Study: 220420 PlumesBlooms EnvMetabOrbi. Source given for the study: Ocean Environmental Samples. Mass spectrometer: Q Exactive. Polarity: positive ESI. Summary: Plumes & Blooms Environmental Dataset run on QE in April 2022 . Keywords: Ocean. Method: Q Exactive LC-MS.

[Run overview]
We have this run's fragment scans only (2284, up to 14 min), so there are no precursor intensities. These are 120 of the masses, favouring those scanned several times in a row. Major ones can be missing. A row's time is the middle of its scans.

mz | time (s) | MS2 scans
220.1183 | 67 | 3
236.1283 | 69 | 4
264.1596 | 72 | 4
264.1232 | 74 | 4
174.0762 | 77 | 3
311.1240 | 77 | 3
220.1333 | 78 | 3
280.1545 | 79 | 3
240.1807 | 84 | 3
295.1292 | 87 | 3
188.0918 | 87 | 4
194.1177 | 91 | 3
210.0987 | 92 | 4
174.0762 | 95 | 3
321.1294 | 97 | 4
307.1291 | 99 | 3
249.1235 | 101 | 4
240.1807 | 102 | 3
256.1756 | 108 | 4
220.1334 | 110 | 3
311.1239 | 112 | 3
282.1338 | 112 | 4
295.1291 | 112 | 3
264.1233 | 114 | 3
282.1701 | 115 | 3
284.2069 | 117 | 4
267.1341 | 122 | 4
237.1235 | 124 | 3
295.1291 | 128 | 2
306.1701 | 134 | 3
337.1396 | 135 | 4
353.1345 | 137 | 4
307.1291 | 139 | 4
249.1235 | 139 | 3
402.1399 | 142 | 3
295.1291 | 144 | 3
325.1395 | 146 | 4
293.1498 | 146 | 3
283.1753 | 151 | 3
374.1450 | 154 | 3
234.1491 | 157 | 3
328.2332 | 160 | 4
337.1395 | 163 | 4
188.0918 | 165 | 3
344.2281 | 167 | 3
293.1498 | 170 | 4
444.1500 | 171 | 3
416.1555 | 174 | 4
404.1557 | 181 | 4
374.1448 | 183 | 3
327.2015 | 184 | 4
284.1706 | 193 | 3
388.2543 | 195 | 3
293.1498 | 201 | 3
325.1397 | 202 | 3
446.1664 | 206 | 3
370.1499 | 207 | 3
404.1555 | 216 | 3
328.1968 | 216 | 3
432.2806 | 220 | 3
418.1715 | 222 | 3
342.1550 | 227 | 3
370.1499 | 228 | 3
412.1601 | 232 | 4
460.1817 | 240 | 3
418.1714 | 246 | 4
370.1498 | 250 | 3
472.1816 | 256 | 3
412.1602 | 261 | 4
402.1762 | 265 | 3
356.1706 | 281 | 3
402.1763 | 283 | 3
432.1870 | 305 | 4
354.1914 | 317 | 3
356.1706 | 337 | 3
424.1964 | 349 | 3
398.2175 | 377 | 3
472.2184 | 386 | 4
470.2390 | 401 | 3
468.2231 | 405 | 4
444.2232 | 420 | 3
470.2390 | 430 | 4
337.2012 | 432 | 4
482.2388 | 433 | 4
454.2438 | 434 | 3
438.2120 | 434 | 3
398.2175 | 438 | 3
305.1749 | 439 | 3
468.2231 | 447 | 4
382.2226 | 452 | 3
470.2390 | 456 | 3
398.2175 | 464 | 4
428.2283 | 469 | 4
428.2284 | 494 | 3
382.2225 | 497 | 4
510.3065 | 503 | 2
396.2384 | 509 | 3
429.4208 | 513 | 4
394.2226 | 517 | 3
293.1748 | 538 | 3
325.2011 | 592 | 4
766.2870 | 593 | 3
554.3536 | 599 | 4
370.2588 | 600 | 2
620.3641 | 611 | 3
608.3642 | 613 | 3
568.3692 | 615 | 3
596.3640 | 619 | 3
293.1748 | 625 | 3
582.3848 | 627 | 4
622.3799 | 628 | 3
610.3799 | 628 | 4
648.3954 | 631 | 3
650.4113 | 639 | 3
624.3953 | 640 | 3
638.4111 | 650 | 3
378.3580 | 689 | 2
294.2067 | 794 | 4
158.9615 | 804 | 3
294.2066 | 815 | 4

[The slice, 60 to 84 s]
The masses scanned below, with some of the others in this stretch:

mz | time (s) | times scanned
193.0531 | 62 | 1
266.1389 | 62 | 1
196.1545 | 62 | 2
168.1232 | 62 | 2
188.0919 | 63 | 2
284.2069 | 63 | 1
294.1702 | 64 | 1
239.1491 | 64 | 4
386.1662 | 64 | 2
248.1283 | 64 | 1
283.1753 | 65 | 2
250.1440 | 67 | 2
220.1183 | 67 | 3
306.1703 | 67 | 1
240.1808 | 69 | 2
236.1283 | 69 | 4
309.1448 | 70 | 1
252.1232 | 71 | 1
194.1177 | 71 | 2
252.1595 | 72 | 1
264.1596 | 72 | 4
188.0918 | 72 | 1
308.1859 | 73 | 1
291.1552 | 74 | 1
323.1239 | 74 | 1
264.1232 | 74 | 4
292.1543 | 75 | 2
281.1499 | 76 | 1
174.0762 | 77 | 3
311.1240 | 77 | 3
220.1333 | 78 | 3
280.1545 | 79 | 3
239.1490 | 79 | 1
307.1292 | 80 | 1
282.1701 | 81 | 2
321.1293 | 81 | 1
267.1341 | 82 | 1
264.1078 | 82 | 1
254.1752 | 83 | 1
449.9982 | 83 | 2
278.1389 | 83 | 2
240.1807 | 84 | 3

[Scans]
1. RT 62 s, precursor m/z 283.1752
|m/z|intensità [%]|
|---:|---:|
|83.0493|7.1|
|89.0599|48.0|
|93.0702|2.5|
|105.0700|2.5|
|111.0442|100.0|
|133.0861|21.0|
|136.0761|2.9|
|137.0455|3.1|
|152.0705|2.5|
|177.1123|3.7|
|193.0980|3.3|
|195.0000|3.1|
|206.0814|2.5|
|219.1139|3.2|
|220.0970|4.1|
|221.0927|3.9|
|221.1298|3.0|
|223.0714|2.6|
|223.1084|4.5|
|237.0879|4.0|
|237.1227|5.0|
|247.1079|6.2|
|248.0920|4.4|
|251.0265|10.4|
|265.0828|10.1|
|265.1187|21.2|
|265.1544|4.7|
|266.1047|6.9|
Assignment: Small ions: 133.0861 C6H13O3+, 89.0599 C4H9O2+, 83.0493 C5H7O+. Ranked ion formulas (unconfirmed): C12H27O7+ 0.40. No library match.

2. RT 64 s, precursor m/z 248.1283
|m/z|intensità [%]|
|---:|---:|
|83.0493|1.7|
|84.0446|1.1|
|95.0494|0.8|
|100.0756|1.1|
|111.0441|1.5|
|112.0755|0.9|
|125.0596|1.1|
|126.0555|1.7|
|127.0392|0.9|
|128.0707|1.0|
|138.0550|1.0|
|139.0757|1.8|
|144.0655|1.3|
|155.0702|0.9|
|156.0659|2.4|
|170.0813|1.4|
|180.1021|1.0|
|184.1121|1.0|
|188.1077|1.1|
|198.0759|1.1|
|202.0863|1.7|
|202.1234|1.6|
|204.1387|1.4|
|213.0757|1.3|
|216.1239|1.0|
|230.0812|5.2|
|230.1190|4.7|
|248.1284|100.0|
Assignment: Tentative composition C14H18NO3+. (p = 0.84).
Assigned peaks:
83.0493 = C5H7O+ (loss of C9H11NO2)
84.0446 = C4H6NO+ (loss of C10H12O2)
95.0494 = C6H7O+ (loss of C8H11NO2)
100.0756 = C5H10NO+ (loss of C9H8O2)
111.0441 = C6H7O2+ (loss of C8H11NO)
112.0755 = C6H10NO+ (loss of C8H8O2)
125.0596 = C7H9O2+ (loss of C7H9NO)
126.0555 = C6H8NO2+ (loss of C8H10O)
127.0392 = C6H7O3+ (loss of C8H11N)
128.0707 = C6H10NO2+ (loss of C8H8O)
138.0550 = C7H8NO2+ (loss of C7H10O)
139.0757 = C8H11O2+ (loss of C6H7NO)
144.0655 = C6H10NO3+ (loss of C8H8)
155.0702 = C8H11O3+ (loss of C6H7N)
156.0659 = C7H10NO3+ (loss of C7H8)
170.0813 = C8H12NO3+ (loss of C6H6)
180.1021 = C10H14NO2+ (loss of C4H4O)
184.1121 = C13H14N+ (loss of CH2O2 + H2O)
188.1077 = C12H14NO+ (loss of C2H4O2)
202.0863 = C12H12NO2+ (loss of C2H6O)
202.1234 = C13H16NO+ (loss of CH2O2)
204.1387 = C13H18NO+ (loss of CO2)
248.1284 = C14H18NO3+ (precursor)

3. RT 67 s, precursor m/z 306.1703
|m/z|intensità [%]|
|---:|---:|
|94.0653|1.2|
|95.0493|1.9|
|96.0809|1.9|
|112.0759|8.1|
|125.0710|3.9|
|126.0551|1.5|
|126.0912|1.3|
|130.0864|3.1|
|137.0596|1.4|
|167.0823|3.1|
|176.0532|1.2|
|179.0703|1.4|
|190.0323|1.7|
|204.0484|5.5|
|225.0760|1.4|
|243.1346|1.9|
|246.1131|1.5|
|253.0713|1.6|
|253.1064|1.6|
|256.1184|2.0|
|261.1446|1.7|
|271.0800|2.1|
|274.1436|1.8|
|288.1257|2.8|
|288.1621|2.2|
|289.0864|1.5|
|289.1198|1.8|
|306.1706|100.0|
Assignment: Tentative composition C17H24NO4+. A better scan would help confirm this. (p = 0.74).
Assigned peaks:
94.0653 = C6H8N+
95.0493 = C6H7O+
96.0809 = C6H10N+
112.0759 = C6H10NO+ (loss of C11H14O3)
126.0551 = C6H8NO2+ (loss of C11H16O2)
126.0912 = C7H12NO+ (loss of C10H12O3)
130.0864 = C6H12NO2+ (loss of C11H12O2)
137.0596 = C8H9O2+ (loss of C9H15NO2)
179.0703 = C10H11O3+ (loss of C7H13NO)
246.1131 = C14H16NO3+ (loss of C3H8O)
274.1436 = C16H20NO3+ (loss of CH4O)
306.1706 = C17H24NO4+ (precursor)

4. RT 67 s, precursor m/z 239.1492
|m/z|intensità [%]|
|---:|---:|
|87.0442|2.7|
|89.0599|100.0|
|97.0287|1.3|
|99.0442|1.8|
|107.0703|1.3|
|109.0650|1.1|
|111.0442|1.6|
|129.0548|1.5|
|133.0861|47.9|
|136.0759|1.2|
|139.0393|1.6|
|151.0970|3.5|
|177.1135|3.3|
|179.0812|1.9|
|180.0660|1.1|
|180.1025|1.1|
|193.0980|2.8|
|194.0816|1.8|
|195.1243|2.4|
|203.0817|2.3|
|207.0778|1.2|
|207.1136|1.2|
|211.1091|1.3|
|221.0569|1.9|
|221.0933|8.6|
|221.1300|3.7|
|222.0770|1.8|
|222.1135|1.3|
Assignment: Likely pentaethylene glycol, OCCOCCOCCOCCOCCO (C10H22O6, [M+H]+). (p = 0.83). Class: Organooxygen compounds.
Assigned peaks:
89.0599 = C4H9O2+ (loss of C6H14O4)
133.0861 = C6H13O3+ (loss of C4H10O3)
Chance of each structure for C10H22O6 [M+H]+:
pentaethylene glycol, OCCOCCOCCOCCOCCO, p=0.83
other, p=0.17

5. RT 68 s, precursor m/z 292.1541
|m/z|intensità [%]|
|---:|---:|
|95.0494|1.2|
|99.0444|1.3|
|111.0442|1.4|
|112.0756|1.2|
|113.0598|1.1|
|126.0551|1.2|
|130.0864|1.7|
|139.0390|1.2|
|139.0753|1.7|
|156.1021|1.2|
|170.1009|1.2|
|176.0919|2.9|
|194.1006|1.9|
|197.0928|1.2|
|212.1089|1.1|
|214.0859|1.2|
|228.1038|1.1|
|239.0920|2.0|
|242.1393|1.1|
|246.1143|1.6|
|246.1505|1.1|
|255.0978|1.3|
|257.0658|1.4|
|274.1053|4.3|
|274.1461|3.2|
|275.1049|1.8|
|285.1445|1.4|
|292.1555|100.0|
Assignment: Tentative composition C16H22NO4+. A better scan would help confirm this.

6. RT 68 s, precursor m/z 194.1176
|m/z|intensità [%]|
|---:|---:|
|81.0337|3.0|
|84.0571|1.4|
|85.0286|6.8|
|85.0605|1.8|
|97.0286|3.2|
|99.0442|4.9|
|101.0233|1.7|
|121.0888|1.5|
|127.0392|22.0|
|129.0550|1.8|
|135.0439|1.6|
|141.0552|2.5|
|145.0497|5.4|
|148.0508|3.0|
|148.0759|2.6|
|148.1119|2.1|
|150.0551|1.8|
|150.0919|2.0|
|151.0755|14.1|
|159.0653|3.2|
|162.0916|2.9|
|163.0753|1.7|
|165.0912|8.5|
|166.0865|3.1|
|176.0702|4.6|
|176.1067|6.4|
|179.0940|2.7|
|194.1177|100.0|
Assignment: Losses from the precursor: H2O to 176.1067, C2H4 to 166.0865, CH4O to 162.0916, C2H6O to 148.0759. Small ions: 166.0865 C9H12NO2+, 165.0912 C10H13O2+, 150.0919 C9H12NO+, 148.1119 C10H14N+, 99.0442 C5H7O2+, 97.0286 C5H5O2+, 85.0286 C4H5O2+, 81.0337 C5H5O+. Formula: undetermined. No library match.

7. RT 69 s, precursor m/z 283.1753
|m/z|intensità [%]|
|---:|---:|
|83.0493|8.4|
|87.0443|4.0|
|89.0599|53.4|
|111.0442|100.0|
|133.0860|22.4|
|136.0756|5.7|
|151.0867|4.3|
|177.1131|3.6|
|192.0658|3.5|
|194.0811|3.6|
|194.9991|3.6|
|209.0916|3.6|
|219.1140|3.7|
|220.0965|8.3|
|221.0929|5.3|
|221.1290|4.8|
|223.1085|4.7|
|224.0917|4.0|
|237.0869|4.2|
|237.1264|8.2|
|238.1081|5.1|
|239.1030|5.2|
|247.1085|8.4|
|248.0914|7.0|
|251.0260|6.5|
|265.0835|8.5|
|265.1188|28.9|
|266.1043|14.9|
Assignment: Small ions: 136.0756 C8H10NO+, 133.0860 C6H13O3+, 89.0599 C4H9O2+, 83.0493 C5H7O+. Ranked ion formulas (unconfirmed): C12H27O7+ 0.22. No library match.

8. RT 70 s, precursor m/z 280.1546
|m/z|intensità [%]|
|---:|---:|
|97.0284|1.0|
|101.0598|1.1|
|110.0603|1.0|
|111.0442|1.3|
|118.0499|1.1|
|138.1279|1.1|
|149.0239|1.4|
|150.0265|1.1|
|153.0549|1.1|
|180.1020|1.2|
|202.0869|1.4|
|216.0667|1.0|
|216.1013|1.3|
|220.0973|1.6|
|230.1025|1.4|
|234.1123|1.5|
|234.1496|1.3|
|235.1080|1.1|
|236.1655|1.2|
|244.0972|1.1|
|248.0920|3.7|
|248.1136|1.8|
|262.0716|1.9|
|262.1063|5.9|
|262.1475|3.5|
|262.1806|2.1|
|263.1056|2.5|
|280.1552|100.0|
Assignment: Tentative composition C15H22NO4+.

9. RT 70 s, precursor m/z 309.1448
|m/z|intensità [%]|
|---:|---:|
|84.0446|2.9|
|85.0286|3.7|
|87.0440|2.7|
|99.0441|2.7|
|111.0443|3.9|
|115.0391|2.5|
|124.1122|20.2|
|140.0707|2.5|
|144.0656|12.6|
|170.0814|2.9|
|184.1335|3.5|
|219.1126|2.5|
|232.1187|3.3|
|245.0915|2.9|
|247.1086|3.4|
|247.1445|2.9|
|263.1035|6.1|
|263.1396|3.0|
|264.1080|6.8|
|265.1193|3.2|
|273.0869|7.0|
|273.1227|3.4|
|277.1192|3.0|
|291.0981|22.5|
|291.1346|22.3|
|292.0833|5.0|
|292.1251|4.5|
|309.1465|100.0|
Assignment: Composition C15H21N2O5+; not identified further. (p = 0.98).
Assigned peaks:
84.0446 = C4H6NO+
85.0286 = C4H5O2+
87.0440 = C4H7O2+
99.0441 = C5H7O2+
111.0443 = C6H7O2+ (loss of C9H14N2O3)
115.0391 = C5H7O3+ (loss of C10H14N2O2)
124.1122 = C8H14N+ (loss of C7H7NO5)
140.0707 = C7H10NO2+ (loss of C8H11NO3)
144.0656 = C6H10NO3+ (loss of C9H11NO2)
170.0814 = C8H12NO3+ (loss of C7H9NO2)
184.1335 = C10H18NO2+ (loss of C5H3NO3)
219.1126 = C12H15N2O2+ (loss of C3H6O3)
232.1187 = C10H18NO5+ (loss of C5H3N)
245.0915 = C13H13N2O3+
247.1086 = C13H15N2O3+ (loss of C2H6O2)
247.1445 = C14H19N2O2+ (loss of CH2O3)
263.1035 = C13H15N2O4+ (loss of C2H6O)
263.1396 = C14H19N2O3+ (loss of CH2O2)
265.1193 = C13H17N2O4+ (loss of C2H4O)
277.1192 = C14H17N2O4+ (loss of CH4O)
291.1346 = C15H19N2O4+ (loss of H2O)
309.1465 = C15H21N2O5+ (precursor)

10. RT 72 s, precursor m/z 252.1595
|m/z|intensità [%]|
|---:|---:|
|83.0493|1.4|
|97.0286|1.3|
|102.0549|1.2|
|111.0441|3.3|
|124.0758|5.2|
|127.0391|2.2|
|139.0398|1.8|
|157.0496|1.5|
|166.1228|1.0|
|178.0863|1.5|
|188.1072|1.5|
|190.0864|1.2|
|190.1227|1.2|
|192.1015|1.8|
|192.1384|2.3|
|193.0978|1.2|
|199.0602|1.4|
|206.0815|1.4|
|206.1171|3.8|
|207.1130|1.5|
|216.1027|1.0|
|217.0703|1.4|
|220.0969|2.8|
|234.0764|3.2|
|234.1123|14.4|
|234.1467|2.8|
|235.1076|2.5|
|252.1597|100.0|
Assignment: Tentative composition C14H22NO3+.

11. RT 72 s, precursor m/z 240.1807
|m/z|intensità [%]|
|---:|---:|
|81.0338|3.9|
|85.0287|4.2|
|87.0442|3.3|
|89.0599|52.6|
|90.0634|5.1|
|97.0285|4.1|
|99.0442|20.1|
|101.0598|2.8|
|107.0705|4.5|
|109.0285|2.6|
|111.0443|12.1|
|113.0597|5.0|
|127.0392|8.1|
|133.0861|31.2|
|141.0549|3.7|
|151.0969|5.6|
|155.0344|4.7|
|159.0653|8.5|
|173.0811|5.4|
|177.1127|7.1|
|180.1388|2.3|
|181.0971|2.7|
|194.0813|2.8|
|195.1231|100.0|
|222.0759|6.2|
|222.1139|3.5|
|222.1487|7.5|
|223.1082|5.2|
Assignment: Ion C10H26NO5+, likely [M+NH4]+ of C10H22O5; structure open. (p = 0.90). Class: Organooxygen compounds.
Assigned peaks:
85.0287 = C4H5O2+
89.0599 = C4H9O2+
97.0285 = C5H5O2+
99.0442 = C5H7O2+
107.0705 = C4H11O3+ (loss of C6H15NO2)
111.0443 = C6H7O2+
113.0597 = C6H9O2+
151.0969 = C6H15O4+ (loss of C4H11NO)
177.1127 = C8H17O4+
195.1231 = C8H19O5+ (loss of C2H7N)
Chance of each structure for C10H22O5 [M+NH4]+:
3,6,9,12-Tetraoxatetradecan-1-ol, CCOCCOCCOCCOCCO, p=0.43
other, p=0.57

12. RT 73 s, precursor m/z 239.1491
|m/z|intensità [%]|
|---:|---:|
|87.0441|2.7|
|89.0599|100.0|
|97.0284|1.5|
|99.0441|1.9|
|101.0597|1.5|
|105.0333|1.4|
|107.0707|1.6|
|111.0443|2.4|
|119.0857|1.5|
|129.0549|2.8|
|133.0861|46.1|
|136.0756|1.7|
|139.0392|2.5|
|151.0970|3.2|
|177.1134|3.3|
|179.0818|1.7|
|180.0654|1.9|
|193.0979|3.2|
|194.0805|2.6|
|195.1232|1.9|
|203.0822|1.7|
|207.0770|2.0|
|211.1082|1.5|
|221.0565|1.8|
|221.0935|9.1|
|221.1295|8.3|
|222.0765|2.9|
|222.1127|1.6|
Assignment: Likely pentaethylene glycol, OCCOCCOCCOCCOCCO (C10H22O6, [M+H]+). (p = 0.78). Class: Organooxygen compounds.
Assigned peaks:
89.0599 = C4H9O2+ (loss of C6H14O4)
133.0861 = C6H13O3+ (loss of C4H10O3)
Chance of each structure for C10H22O6 [M+H]+:
pentaethylene glycol, OCCOCCOCCOCCOCCO, p=0.78
other, p=0.22

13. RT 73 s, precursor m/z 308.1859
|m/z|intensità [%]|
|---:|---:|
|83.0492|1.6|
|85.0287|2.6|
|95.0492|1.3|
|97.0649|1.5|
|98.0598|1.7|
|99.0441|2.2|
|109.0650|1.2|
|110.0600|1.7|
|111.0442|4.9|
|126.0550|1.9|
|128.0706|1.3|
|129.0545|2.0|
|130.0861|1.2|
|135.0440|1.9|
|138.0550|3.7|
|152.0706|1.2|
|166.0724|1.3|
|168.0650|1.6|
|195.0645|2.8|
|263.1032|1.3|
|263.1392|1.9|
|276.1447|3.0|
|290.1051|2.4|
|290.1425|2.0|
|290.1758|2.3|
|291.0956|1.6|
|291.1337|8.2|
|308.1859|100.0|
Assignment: Tentative composition C17H26NO4+. A better scan would help confirm this. (p = 0.70).
Assigned peaks:
83.0492 = C5H7O+
85.0287 = C4H5O2+
95.0492 = C6H7O+
97.0649 = C6H9O+
98.0598 = C5H8NO+
99.0441 = C5H7O2+
109.0650 = C7H9O+ (loss of C10H17NO3)
110.0600 = C6H8NO+ (loss of C11H18O3)
111.0442 = C6H7O2+ (loss of C11H19NO2)
126.0550 = C6H8NO2+ (loss of C11H18O2)
128.0706 = C6H10NO2+ (loss of C11H16O2)
129.0545 = C6H9O3+ (loss of C11H17NO)
130.0861 = C6H12NO2+ (loss of C11H14O2)
135.0440 = C8H7O2+ (loss of C9H19NO2)
138.0550 = C7H8NO2+ (loss of C10H18O2)
152.0706 = C8H10NO2+ (loss of C9H16O2)
168.0650 = C8H10NO3+ (loss of C9H16O)
195.0645 = C10H11O4+ (loss of C7H15N)
290.1758 = C17H24NO3+ (loss of H2O)
308.1859 = C17H26NO4+ (precursor)

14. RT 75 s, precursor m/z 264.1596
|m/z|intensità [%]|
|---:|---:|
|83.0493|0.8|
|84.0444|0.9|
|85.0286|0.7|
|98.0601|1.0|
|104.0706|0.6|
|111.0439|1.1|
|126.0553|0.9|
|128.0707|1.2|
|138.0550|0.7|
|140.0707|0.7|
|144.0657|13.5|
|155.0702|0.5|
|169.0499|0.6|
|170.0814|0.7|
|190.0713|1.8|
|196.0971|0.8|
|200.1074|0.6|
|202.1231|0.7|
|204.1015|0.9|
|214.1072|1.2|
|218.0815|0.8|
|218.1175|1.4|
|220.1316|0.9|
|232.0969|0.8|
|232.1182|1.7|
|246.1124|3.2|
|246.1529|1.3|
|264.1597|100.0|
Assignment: Tentative composition C15H22NO3+. (p = 0.76).
Assigned peaks:
83.0493 = C5H7O+ (loss of C10H15NO2)
84.0444 = C4H6NO+ (loss of C11H16O2)
85.0286 = C4H5O2+ (loss of C11H17NO)
98.0601 = C5H8NO+ (loss of C10H14O2)
104.0706 = C4H10NO2+ (loss of C11H12O)
111.0439 = C6H7O2+ (loss of C9H15NO)
126.0553 = C6H8NO2+ (loss of C9H14O)
128.0707 = C6H10NO2+ (loss of C9H12O)
138.0550 = C7H8NO2+ (loss of C8H14O)
140.0707 = C7H10NO2+ (loss of C8H12O)
144.0657 = C6H10NO3+ (loss of C9H12)
170.0814 = C8H12NO3+ (loss of C7H10)
196.0971 = C10H14NO3+ (loss of C5H8)
200.1074 = C13H14NO+
202.1231 = C13H16NO+ (loss of C2H6O2)
204.1015 = C12H14NO2+ (loss of C3H8O)
218.1175 = C13H16NO2+ (loss of C2H6O)
264.1597 = C15H22NO3+ (precursor)

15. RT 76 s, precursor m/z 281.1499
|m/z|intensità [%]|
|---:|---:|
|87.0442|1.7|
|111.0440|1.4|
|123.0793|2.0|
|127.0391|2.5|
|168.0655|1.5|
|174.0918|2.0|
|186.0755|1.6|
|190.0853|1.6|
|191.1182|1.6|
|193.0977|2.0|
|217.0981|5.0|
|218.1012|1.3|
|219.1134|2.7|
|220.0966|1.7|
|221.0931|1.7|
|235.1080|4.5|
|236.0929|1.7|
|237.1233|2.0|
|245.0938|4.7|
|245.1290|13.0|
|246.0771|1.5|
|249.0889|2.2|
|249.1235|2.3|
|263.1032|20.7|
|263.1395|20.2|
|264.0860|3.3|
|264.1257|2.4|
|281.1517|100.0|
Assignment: Losses from the precursor: H2O to 263.1395, CH4O to 249.1235, 2 H2O to 245.1290, C2H6O to 235.1080. Small ions: 168.0655 C8H10NO3+, 127.0391 C6H7O3+, 111.0440 C6H7O2+, 87.0442 C4H7O2+. Formula: undetermined. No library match.

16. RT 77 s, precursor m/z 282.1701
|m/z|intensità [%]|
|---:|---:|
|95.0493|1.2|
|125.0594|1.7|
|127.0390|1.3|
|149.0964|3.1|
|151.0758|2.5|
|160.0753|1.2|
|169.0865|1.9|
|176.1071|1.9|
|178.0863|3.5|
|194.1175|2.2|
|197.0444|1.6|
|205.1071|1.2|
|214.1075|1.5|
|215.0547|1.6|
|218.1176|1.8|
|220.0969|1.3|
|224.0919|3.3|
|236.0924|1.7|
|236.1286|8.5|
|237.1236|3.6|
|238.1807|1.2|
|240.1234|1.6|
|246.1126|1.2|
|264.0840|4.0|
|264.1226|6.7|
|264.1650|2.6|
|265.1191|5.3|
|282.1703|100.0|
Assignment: Ion C15H24NO4+, likely [M+H]+ of C15H23NO4; structure open. (p = 0.76).
Assigned peaks:
95.0493 = C6H7O+ (loss of C9H17NO3)
125.0594 = C7H9O2+ (loss of C8H15NO2)
127.0390 = C6H7O3+ (loss of C9H17NO)
149.0964 = C10H13O+ (loss of C5H11NO3)
151.0758 = C9H11O2+ (loss of C6H13NO2)
169.0865 = C9H13O3+ (loss of C6H11NO)
176.1071 = C11H14NO+ (loss of C4H10O3)
178.0863 = C10H12NO2+ (loss of C5H12O2)
194.1175 = C11H16NO2+ (loss of C4H8O2)
214.1075 = C10H16NO4+ (loss of C5H8)
218.1176 = C13H16NO2+
220.0969 = C12H14NO3+
224.0919 = C11H14NO4+ (loss of C4H10)
236.1286 = C13H18NO3+ (loss of C2H6O)
238.1807 = C14H24NO2+ (loss of CO2)
240.1234 = C12H18NO4+ (loss of C3H6)
282.1703 = C15H24NO4+ (precursor)

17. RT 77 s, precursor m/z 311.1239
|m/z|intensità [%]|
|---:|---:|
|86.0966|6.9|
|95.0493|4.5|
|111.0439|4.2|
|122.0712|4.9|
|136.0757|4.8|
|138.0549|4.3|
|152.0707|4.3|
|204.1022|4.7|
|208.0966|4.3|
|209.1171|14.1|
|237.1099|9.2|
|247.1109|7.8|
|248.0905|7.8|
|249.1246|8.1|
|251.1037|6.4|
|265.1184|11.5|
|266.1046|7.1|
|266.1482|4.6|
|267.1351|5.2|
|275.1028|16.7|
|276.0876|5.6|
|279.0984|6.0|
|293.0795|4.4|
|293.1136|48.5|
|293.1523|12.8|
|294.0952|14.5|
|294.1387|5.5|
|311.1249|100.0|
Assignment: Ion C14H19N2O6+, likely [M+H]+ of C14H18N2O6; structure open. (p = 0.82).
Assigned peaks:
86.0966 = C5H12N+
95.0493 = C6H7O+
111.0439 = C6H7O2+
136.0757 = C8H10NO+ (loss of C6H9NO5)
138.0549 = C7H8NO2+ (loss of C7H11NO4)
152.0707 = C8H10NO2+ (loss of C6H9NO4)
204.1022 = C12H14NO2+ (loss of C2H5NO4)
208.0966 = C11H14NO3+ (loss of C3H5NO3)
209.1171 = C12H17O3+ (loss of C2H2N2O3)
249.1246 = C13H17N2O3+ (loss of CH2O3)
251.1037 = C12H15N2O4+ (loss of C2H4O2)
265.1184 = C13H17N2O4+ (loss of CH2O2)
267.1351 = C13H19N2O4+ (loss of CO2)
275.1028 = C14H15N2O4+ (loss of 2 H2O)
276.0876 = C14H14NO5+ (loss of H2O + NH3)
279.0984 = C13H15N2O5+ (loss of CH4O)
293.1136 = C14H17N2O5+ (loss of H2O)
311.1249 = C14H19N2O6+ (precursor)

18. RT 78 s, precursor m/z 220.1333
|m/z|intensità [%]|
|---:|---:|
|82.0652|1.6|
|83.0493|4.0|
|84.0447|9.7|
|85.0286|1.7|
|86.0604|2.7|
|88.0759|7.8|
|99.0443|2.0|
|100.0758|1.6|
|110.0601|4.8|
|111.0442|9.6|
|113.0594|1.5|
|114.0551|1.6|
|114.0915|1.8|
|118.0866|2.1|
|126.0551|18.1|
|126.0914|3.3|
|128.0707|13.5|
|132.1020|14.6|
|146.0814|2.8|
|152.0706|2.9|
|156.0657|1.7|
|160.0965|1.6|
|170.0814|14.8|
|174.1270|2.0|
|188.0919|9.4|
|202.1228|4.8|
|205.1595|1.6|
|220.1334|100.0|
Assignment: Ion C13H18NO2+, likely [M+H]+ of C13H17NO2; structure open. (p = 0.78).
Assigned peaks:
82.0652 = C5H8N+ (loss of C8H10O2)
83.0493 = C5H7O+ (loss of C8H11NO)
84.0447 = C4H6NO+ (loss of C9H12O)
85.0286 = C4H5O2+ (loss of C9H13N)
86.0604 = C4H8NO+ (loss of C9H10O)
88.0759 = C4H10NO+ (loss of C9H8O)
99.0443 = C5H7O2+ (loss of C8H11N)
100.0758 = C5H10NO+ (loss of C8H8O)
110.0601 = C6H8NO+ (loss of C7H10O)
111.0442 = C6H7O2+ (loss of C7H11N)
113.0594 = C6H9O2+ (loss of C7H9N)
114.0551 = C5H8NO2+ (loss of C8H10)
114.0915 = C6H12NO+ (loss of C7H6O)
118.0866 = C5H12NO2+ (loss of C8H6)
126.0551 = C6H8NO2+ (loss of C7H10)
126.0914 = C7H12NO+ (loss of C6H6O)
128.0707 = C6H10NO2+ (loss of C7H8)
132.1020 = C6H14NO2+ (loss of C7H4)
152.0706 = C8H10NO2+ (loss of C5H8)
174.1270 = C12H16N+ (loss of CH2O2)
202.1228 = C13H16NO+ (loss of H2O)
220.1334 = C13H18NO2+ (precursor)

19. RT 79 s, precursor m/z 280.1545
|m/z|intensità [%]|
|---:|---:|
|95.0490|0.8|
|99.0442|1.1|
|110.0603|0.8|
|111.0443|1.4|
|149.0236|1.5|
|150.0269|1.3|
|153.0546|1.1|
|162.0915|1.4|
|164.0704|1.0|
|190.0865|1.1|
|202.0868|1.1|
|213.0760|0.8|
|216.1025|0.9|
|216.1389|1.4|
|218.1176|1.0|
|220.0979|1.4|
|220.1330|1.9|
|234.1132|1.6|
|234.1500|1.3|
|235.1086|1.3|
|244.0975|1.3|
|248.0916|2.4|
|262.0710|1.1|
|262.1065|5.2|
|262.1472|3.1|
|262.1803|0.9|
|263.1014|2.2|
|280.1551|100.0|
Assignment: Tentative composition C15H22NO4+. (p = 0.90).
Assigned peaks:
95.0490 = C6H7O+ (loss of C9H15NO3)
99.0442 = C5H7O2+ (loss of C10H15NO2)
110.0603 = C6H8NO+ (loss of C9H14O3)
111.0443 = C6H7O2+ (loss of C9H15NO2)
149.0236 = C8H5O3+ (loss of C7H17NO)
153.0546 = C8H9O3+ (loss of C7H13NO)
162.0915 = C10H12NO+ (loss of C5H10O3)
164.0704 = C9H10NO2+ (loss of C6H12O2)
190.0865 = C11H12NO2+ (loss of C4H10O2)
202.0868 = C12H12NO2+
216.1025 = C13H14NO2+
216.1389 = C14H18NO+ (loss of CH2O2 + H2O)
218.1176 = C13H16NO2+ (loss of C2H6O2)
220.0979 = C12H14NO3+ (loss of C3H8O)
220.1330 = C13H18NO2+ (loss of C2H4O2)
234.1132 = C13H16NO3+ (loss of C2H6O)
234.1500 = C14H20NO2+ (loss of CH2O2)
280.1551 = C15H22NO4+ (precursor)

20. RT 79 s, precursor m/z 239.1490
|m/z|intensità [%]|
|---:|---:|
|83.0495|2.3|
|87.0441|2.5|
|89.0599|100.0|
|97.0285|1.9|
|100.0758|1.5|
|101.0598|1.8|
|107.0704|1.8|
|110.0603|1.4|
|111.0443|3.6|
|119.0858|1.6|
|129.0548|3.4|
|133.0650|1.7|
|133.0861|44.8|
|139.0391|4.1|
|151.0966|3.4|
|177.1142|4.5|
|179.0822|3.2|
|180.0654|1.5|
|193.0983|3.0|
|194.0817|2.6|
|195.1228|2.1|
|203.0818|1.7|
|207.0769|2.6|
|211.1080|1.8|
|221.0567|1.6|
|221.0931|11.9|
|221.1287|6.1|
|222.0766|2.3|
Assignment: Likely pentaethylene glycol, OCCOCCOCCOCCOCCO (C10H22O6, [M+H]+). (p = 0.77). Class: Organooxygen compounds.
Assigned peaks:
89.0599 = C4H9O2+ (loss of C6H14O4)
133.0861 = C6H13O3+ (loss of C4H10O3)
Chance of each structure for C10H22O6 [M+H]+:
pentaethylene glycol, OCCOCCOCCOCCOCCO, p=0.77
other, p=0.23

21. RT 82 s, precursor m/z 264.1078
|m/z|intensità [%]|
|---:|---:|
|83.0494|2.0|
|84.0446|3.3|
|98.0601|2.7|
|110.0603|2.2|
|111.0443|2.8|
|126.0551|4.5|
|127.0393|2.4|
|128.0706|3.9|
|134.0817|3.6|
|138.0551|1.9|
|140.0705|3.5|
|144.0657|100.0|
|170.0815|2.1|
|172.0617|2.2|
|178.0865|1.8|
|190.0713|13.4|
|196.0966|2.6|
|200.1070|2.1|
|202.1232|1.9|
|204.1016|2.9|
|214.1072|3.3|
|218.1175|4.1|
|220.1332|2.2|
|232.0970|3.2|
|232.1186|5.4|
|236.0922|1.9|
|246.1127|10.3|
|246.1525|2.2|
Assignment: Ion C10H18NO7+, likely [M+H]+ of C10H17NO7; structure open. (p = 0.74).
Assigned peaks:
126.0551 = C6H8NO2+ (loss of C4H10O5)
144.0657 = C6H10NO3+ (loss of C4H8O4)
190.0713 = C7H12NO5+ (loss of C3H6O2)
Chance of each structure for C10H17NO7 [M+H]+:
CC(O)C(NC(CCCC(=O)O)C(=O)O)C(=O)O, p=0.09
2-acetamido-5-(2,3-dihydroxypropoxy)-5-oxopentanoic acid, CC(=O)NC(CCC(=O)OCC(O)CO)C(=O)O, p=0.08
other, p=0.83

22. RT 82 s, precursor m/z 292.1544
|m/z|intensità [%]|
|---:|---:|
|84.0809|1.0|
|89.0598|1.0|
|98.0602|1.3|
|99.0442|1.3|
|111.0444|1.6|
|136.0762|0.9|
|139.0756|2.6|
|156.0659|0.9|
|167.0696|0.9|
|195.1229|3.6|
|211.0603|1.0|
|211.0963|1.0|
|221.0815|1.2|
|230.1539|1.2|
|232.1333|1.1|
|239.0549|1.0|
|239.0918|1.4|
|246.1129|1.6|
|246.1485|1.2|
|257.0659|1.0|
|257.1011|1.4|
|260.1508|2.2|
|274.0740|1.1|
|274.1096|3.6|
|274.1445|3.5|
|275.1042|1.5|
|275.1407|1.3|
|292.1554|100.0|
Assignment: Tentative composition C16H22NO4+. (p = 0.82).
Assigned peaks:
84.0809 = C5H10N+
98.0602 = C5H8NO+ (loss of C11H14O3)
99.0442 = C5H7O2+ (loss of C11H15NO2)
111.0444 = C6H7O2+ (loss of C10H15NO2)
136.0762 = C8H10NO+ (loss of C8H12O3)
139.0756 = C8H11O2+ (loss of C8H11NO2)
156.0659 = C7H10NO3+ (loss of C9H12O)
167.0696 = C9H11O3+ (loss of C7H11NO)
211.0963 = C11H15O4+ (loss of C5H7N)
221.0815 = C12H13O4+ (loss of C4H9N)
230.1539 = C15H20NO+ (loss of CH2O3)
232.1333 = C14H18NO2+ (loss of C2H4O2)
246.1129 = C14H16NO3+ (loss of C2H6O)
246.1485 = C15H20NO2+ (loss of CH2O2)
274.1445 = C16H20NO3+ (loss of H2O)
292.1554 = C16H22NO4+ (precursor)

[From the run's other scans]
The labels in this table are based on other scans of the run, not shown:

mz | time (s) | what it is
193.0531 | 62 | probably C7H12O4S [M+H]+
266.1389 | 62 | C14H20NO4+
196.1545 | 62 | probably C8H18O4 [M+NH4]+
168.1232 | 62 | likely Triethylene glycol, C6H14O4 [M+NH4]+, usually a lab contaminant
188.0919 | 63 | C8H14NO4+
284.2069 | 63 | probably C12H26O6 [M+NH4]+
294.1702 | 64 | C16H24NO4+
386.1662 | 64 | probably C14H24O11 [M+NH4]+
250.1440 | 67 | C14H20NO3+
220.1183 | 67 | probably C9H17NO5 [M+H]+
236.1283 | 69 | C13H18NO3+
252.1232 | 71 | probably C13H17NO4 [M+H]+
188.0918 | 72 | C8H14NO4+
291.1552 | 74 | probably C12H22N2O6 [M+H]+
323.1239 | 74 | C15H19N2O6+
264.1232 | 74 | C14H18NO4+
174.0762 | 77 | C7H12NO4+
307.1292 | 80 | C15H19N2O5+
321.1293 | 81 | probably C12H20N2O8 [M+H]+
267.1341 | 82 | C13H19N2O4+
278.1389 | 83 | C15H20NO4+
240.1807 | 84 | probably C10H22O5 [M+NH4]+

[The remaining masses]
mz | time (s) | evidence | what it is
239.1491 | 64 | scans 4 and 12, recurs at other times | likely pentaethylene glycol, C10H22O6 [M+H]+, usually a lab contaminant (perhaps background, or a peak's tail)
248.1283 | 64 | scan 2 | tentatively C14H18NO3+
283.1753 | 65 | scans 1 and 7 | unassigned
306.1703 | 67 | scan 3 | tentatively C17H24NO4+
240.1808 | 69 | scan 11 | probably C10H22O5 [M+NH4]+
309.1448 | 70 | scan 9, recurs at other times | C15H21N2O5+ (perhaps background, or a peak's tail)
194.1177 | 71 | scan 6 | unassigned
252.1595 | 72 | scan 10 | tentatively C14H22NO3+
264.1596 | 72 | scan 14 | tentatively C15H22NO3+
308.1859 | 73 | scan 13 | tentatively C17H26NO4+
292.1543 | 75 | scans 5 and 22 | tentatively C16H22NO4+
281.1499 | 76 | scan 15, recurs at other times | unassigned (perhaps background, or a peak's tail)
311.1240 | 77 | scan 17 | probably C14H18N2O6 [M+H]+
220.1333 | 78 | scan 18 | probably C13H17NO2 [M+H]+
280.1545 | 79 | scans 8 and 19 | tentatively C15H22NO4+
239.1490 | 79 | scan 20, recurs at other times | likely pentaethylene glycol, C10H22O6 [M+H]+, usually a lab contaminant (perhaps background, or a peak's tail)
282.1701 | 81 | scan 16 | probably C15H23NO4 [M+H]+
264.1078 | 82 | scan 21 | probably C10H17NO7 [M+H]+
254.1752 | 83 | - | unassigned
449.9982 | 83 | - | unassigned